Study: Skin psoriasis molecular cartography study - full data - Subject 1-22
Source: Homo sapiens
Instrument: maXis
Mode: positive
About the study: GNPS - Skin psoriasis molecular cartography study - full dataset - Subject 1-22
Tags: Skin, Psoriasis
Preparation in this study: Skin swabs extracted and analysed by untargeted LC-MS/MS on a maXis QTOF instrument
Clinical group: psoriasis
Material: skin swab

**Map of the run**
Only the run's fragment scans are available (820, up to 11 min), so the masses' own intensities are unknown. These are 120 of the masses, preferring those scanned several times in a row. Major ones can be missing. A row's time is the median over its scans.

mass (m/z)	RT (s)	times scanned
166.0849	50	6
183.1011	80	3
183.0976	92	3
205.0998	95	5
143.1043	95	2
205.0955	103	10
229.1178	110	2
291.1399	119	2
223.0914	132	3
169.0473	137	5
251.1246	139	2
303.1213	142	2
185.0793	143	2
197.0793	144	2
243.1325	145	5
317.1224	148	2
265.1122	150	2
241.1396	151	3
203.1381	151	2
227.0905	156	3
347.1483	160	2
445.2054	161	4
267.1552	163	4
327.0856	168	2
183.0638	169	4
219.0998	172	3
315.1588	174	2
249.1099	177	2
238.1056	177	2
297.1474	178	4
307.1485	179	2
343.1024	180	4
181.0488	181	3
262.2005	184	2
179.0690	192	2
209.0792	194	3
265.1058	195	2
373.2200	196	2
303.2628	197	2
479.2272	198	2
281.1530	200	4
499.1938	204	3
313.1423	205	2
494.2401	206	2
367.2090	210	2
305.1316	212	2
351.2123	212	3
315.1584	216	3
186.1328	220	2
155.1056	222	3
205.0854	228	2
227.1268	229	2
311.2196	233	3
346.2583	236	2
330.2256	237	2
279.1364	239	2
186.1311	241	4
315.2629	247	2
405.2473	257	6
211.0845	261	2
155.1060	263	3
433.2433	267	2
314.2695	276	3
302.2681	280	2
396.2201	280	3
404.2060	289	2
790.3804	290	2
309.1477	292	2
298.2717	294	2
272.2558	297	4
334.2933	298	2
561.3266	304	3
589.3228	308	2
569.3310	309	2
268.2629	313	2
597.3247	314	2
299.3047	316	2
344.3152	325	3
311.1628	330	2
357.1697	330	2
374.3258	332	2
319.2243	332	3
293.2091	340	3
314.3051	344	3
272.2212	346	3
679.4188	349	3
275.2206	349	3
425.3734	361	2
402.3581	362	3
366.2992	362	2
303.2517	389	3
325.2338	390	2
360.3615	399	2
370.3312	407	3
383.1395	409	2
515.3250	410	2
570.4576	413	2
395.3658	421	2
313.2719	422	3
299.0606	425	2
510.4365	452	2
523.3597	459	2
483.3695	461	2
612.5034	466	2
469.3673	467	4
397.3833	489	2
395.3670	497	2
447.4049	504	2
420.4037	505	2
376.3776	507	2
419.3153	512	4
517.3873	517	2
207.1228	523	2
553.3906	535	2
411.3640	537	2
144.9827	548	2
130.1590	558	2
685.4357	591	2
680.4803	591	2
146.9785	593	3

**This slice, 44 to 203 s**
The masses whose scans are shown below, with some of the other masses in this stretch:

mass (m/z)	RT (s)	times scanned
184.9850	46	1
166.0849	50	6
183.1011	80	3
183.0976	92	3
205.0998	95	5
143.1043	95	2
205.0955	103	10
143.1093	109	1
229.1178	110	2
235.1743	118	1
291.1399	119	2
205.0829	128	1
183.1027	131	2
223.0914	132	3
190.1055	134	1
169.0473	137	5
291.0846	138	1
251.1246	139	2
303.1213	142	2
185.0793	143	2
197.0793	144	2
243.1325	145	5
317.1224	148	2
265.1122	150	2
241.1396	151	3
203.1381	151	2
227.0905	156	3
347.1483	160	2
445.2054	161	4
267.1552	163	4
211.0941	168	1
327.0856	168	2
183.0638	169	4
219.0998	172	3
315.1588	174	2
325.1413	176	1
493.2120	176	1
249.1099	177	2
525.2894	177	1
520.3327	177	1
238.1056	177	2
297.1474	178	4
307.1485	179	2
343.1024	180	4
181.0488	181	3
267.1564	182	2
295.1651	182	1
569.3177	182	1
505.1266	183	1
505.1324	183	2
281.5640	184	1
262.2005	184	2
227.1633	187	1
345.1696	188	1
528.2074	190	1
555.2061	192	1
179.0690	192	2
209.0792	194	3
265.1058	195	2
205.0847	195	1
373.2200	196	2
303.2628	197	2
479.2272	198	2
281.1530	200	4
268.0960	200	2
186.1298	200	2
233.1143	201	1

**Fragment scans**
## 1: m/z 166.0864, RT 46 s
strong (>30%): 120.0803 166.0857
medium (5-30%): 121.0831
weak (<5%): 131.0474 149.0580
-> C9H11NO2, seen as [M+H]+; assigned to Phenylalanine, NC(Cc1ccccc1)C(=O)O. Estimated probability 0.93. Likely class: Carboxylic acids and derivatives.
Peak formulas, by exact mass: 120.0803: C8H10N+ phenylalanine immonium; 166.0857: precursor
Structure candidates for C9H11NO2 [M+H]+, most likely first: 93% Phenylalanine, NC(Cc1ccccc1)C(=O)O; 7% other

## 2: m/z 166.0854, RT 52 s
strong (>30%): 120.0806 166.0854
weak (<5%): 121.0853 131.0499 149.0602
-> [M+H]+ of Phenylalanine (C9H11NO2); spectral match. NC(Cc1ccccc1)C(=O)O. Compound class: Organic acids and derivatives > Carboxylic acids and derivatives.
Peak formulas, by exact mass: 120.0806: C8H10N+ (loss of CH2O2); 131.0499: C9H7O+ (loss of H2O + NH3); 149.0602: C9H9O2+ (loss of NH3); 166.0854: precursor

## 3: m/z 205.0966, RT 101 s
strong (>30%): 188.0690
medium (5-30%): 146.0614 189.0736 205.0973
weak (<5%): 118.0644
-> Neutral formula C11H12N2O2 ([M+H]+); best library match Tryptophan, SMILES c1cccc2c(CC(N)C(=O)O)c[nH]c12. Could also be O=C(O)CNCc1c[nH]c2ccccc12. Compound class: Indoles and derivatives.
Peak formulas, by exact mass: 118.0644: C8H8N+ (loss of C3H5NO2); 188.0690: C11H10NO2+ (loss of NH3); 205.0973: precursor

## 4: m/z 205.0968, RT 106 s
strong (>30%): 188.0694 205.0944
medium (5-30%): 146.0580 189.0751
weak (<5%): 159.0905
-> Putatively Tryptophan (C11H12N2O2, [M+H]+): [nH]1cc(CC(N)C(=O)O)c2ccccc12 Ambiguous: O=C(O)CNCc1c[nH]c2ccccc12 fits too. Compound class: Organoheterocyclic compounds > Indoles and derivatives.
Peak formulas, by exact mass: 159.0905: C10H11N2+ (loss of CH2O2); 188.0694: C11H10NO2+ (loss of NH3)

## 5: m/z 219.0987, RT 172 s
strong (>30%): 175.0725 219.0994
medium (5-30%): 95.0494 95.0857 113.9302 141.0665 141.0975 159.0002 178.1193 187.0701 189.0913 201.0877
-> Best ion formula, uncertain: C11H16NaO3+. Estimated probability 0.73.
Peak formulas, by exact mass: 95.0494: C6H7O+; 95.0857: C7H11+; 175.0725: C9H12NaO2+ (loss of C2H4O); 201.0877: C11H14NaO2+ (loss of H2O); 219.0994: precursor
Structure candidates for C11H16O3 [M+Na]+, most likely first: 11% 7,9,9-trimethyl-1,4-dioxaspiro[4.5]dec-6-en-8-one, CC1=CC2(CC(C)(C)C1=O)OCCO2; 89% other

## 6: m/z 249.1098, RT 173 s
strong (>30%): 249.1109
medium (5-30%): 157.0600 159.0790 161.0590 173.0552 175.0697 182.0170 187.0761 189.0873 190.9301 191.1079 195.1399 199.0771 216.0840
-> Composition C14H17O4+; not identified further. This scan alone may not settle the call.

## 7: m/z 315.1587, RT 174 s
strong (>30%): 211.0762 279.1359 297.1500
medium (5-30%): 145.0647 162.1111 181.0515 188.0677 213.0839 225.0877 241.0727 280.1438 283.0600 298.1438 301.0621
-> C19H23O4+; most likely C19H22O4 as [M+H]+. No structure assigned. Estimated probability 0.81.
Peak formulas, by exact mass: 145.0647: C10H9O+; 211.0762: C14H11O2+; 279.1359: C19H19O2+ (loss of 2 H2O); 280.1438: C19H20O2+•; 297.1500: C19H21O3+ (loss of H2O)

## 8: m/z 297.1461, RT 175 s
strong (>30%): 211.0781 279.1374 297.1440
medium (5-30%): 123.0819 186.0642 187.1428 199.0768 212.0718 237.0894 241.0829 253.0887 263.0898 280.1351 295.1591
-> Comes out with scan 7, and the two masses fit one molecule, C19H22O4, as [M+H]+ there and [M+H-H2O]+ here. The ion is then C19H21O3+.

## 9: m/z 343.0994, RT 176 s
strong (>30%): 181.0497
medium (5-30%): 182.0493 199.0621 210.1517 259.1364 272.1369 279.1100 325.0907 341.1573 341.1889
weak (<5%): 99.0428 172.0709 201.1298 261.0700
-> C15H19O9+; most likely C15H18O9 as [M+H]+. No structure assigned. This scan alone may not settle the call. Estimated probability 0.77.
Peak formulas, by exact mass: 99.0428: C5H7O2+; 181.0497: C9H9O4+; 325.0907: C15H17O8+ (loss of H2O)

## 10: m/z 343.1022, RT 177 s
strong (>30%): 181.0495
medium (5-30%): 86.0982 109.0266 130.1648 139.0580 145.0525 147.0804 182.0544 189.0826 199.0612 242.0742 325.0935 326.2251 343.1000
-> Precursor loses H2O to 325.0935, C6H10O5 to 181.0495. No confident formula. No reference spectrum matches.

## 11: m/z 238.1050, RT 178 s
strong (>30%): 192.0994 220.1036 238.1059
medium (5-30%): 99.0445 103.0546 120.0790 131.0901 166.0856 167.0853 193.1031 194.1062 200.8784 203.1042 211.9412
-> Precursor loses CH2O2 to 192.0994. Fragments with one fitting formula: 99.0445 C5H7O2+. No confident formula. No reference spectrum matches.

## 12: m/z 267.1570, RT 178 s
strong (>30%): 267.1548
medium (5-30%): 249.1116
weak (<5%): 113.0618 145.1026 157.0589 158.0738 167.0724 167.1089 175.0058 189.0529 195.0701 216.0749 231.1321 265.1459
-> Composition C13H24NaO4+; not identified further. This scan alone may not settle the call.

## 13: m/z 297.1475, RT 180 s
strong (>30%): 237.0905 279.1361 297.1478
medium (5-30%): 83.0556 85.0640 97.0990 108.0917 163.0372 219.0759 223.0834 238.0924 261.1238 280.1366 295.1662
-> Elutes with scan 7, and together they fit one molecule, C19H22O4, as [M+H]+ there and [M+H-H2O]+ here. That would make the ion C19H21O3+.

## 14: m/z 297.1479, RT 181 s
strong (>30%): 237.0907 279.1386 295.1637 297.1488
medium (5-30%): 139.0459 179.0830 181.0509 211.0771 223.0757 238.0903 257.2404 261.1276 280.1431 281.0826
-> Appears at about the same time as scan 7, and the two masses fit one molecule, C19H22O4, as [M+H]+ there and [M+H-H2O]+ here. So this ion is probably C19H21O3+.

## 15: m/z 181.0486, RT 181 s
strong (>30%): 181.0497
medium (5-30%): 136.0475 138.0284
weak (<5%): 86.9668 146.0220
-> Best ion formula, uncertain: C9H9O4+. This scan alone may not settle the call.

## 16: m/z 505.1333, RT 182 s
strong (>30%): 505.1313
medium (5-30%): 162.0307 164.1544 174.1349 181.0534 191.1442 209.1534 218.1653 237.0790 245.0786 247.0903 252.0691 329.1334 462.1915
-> Best ion formula, uncertain: C22H26NaO12+. This scan alone may not settle the call.

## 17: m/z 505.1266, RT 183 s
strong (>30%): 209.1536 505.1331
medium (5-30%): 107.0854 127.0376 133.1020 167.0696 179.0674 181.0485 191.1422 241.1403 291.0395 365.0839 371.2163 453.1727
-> Fragments with one fitting formula: 133.1020 C10H13+, 107.0854 C8H11+. Formula candidates: C23H25N2O9S+, score 0.08. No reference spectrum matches.

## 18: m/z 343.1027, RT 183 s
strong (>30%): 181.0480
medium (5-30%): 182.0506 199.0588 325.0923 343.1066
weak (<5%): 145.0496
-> Tentatively COc1cc(C(=O)OCC2OC(O)C(O)C(O)C2O)cc(OC)c1O or a related isomer (C15H20O10, [M+H-H2O]+). Estimated probability 0.55. Likely class: Tannins.
Peak formulas, by exact mass: 145.0496: C6H9O4+; 181.0480: C9H9O4+; 199.0588: C9H11O5+; 325.0923: C15H17O8+ (loss of H2O)

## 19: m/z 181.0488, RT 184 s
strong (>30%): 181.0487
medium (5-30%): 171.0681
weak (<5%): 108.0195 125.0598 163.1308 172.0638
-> C9H9O4+; most likely C9H8O4 as [M+H]+. No structure assigned.

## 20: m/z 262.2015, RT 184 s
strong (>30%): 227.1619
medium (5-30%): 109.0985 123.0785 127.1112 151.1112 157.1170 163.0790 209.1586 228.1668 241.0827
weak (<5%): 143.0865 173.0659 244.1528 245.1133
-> Composition C13H28NO4+; not identified further. This scan alone may not settle the call.

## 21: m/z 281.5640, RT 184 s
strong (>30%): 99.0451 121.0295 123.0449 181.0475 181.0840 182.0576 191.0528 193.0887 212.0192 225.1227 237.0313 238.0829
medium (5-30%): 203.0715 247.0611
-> No confident formula. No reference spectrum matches.

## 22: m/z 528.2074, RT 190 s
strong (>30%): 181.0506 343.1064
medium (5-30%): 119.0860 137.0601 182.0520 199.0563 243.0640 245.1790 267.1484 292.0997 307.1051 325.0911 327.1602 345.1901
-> C24H34NO12+; most likely C24H30O12 as [M+NH4]+. No structure assigned. Estimated probability 0.84.
Peak formulas, by exact mass: 119.0860: C9H11+; 137.0601: C8H9O2+; 181.0506: C9H9O4+; 243.0640: C14H11O4+; 245.1790: C16H23NO+•; 307.1051: C15H17NO6+•; 325.0911: C15H17O8+; 327.1602: C20H23O4+; 345.1901: C17H29O7+

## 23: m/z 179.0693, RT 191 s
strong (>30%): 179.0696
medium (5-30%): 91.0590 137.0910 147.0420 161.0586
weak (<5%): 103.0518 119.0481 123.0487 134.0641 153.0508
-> C10H11O3+; most likely C10H10O3 as [M+H]+. No structure assigned.

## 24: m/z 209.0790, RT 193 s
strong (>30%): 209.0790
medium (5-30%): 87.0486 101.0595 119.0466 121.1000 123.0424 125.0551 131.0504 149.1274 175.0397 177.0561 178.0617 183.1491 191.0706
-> Composition C11H13O4+; not identified further. This scan alone may not settle the call.

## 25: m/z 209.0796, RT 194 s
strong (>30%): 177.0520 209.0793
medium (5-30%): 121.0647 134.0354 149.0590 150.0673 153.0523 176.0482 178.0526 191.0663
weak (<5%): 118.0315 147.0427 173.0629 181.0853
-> Composition C11H13O4+; not identified further. This scan alone may not settle the call.

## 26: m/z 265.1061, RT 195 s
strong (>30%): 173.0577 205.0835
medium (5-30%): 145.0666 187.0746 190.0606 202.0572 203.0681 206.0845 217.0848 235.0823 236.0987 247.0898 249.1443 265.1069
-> Composition C14H17O5+; not identified further. This scan alone may not settle the call.

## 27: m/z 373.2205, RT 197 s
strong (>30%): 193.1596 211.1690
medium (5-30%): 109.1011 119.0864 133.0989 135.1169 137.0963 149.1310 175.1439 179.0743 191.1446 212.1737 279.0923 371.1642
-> C19H33O7+; most likely C19H32O7 as [M+H]+. No structure assigned. This scan alone may not settle the call. Estimated probability 0.87.
Peak formulas, by exact mass: 109.1011: C8H13+; 119.0864: C9H11+; 135.1169: C10H15+; 137.0963: C9H13O+; 193.1596: C13H21O+; 211.1690: C13H23O2+

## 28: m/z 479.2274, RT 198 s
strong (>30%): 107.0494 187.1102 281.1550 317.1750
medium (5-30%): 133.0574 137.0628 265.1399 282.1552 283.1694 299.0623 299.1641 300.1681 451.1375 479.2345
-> Best ion formula, uncertain: C25H35O9+. Estimated probability 0.84.
Peak formulas, by exact mass: 107.0494: C7H7O+; 187.1102: C13H15O+; 281.1550: C19H21O2+; 283.1694: C19H23O2+; 299.1641: C19H23O3+; 317.1750: C19H25O4+
Structure candidates for C25H34O9 [M+H]+, most likely first: 19% OCC1OC(OC(CCc2ccc(O)cc2)CC(O)CCc2ccc(O)cc2)C(O)C(O)C1O; 3% OCC1OC(OC(CCc2ccc(O)cc2)C(O)CCCc2ccc(O)cc2)C(O)C(O)C1O; 78% other

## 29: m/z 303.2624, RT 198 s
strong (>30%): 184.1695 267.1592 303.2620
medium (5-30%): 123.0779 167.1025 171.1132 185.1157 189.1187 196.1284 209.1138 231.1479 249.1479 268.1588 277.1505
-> Best ion formula, uncertain: C16H35N2O3+. This scan alone may not settle the call.

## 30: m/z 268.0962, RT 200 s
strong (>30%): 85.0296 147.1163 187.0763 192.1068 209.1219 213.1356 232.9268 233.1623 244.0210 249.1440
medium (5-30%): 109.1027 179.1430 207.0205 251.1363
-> Fragments with one fitting formula: 85.0296 C4H5O2+. No confident formula. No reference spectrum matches.

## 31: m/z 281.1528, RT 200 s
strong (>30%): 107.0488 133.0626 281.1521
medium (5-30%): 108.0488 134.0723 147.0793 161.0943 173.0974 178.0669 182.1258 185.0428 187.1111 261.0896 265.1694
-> Best ion formula, uncertain: C19H21O2+. May be an in-source fragment. Estimated probability 0.87.
Peak formulas, by exact mass: 107.0488: C7H7O+; 147.0793: C10H11O+; 187.1111: C13H15O+ (loss of C6H6O); 281.1521: precursor

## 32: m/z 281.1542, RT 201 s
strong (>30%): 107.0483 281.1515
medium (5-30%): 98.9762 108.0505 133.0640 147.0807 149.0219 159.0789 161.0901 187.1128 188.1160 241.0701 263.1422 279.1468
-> Best ion formula, uncertain: C19H21O2+. May be an in-source fragment.

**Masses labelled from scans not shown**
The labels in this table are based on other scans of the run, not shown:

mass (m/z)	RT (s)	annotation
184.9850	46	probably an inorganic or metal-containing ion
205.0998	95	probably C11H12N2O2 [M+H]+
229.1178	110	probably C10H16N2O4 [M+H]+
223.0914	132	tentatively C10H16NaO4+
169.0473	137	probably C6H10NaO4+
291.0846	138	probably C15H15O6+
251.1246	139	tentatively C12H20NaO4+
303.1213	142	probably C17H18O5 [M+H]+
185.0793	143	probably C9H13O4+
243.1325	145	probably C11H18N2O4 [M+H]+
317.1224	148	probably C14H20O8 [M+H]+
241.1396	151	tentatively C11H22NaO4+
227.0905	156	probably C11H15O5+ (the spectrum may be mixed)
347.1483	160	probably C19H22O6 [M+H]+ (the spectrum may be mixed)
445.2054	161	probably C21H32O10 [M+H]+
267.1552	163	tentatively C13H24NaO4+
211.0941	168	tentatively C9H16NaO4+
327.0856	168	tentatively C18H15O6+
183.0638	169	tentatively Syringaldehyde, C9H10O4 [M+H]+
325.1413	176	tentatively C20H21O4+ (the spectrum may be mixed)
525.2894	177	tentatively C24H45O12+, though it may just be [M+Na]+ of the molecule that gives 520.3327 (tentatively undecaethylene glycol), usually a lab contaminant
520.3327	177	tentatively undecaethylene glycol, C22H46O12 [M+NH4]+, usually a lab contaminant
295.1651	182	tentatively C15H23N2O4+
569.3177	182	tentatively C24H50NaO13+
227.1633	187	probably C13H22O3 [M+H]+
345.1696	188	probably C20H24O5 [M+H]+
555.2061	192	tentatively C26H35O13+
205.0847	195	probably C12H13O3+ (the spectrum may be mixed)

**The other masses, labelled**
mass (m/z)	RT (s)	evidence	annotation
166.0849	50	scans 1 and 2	Phenylalanine, C9H11NO2 [M+H]+
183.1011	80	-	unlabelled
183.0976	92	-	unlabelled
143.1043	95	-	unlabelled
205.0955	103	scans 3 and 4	putatively Tryptophan or an isomer, C11H12N2O2 [M+H]+
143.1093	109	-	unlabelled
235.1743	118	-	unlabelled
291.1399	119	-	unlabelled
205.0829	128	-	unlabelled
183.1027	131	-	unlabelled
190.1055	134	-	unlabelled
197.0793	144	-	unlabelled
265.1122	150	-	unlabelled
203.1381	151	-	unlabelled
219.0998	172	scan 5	tentatively C11H16NaO3+
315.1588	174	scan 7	probably C19H22O4 [M+H]+
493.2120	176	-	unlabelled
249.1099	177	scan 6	probably C14H17O4+
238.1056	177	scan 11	unlabelled
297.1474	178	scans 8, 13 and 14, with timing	probably [M+H-H2O]+ of the molecule that gives 315.1588 (C19H22O4)
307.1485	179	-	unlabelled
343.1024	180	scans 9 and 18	tentatively COc1cc(C(=O)OCC2OC(O)C(O)C(O)C2O)cc(OC)c1O or an isomer, C15H20O10 [M+H-H2O]+
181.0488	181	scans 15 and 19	probably C9H8O4 [M+H]+
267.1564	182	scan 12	probably C13H24NaO4+
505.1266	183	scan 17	unlabelled
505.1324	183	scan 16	tentatively C22H26NaO12+
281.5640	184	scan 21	unlabelled
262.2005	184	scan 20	probably C13H28NO4+
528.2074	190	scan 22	probably C24H30O12 [M+NH4]+
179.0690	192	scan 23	probably C10H10O3 [M+H]+
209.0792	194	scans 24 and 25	probably C11H13O4+
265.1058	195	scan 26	probably C14H17O5+
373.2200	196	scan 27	probably C19H32O7 [M+H]+
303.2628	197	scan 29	tentatively C16H35N2O3+
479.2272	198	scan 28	tentatively C25H35O9+
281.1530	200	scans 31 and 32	tentatively C19H21O2+
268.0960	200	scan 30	unlabelled
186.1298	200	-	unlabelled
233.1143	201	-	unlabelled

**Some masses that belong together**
- At 174 s, 2 masses probably come from one molecule, C19H22O4: 315.1588 [M+H]+ and 297.1474 [M+H-H2O]+.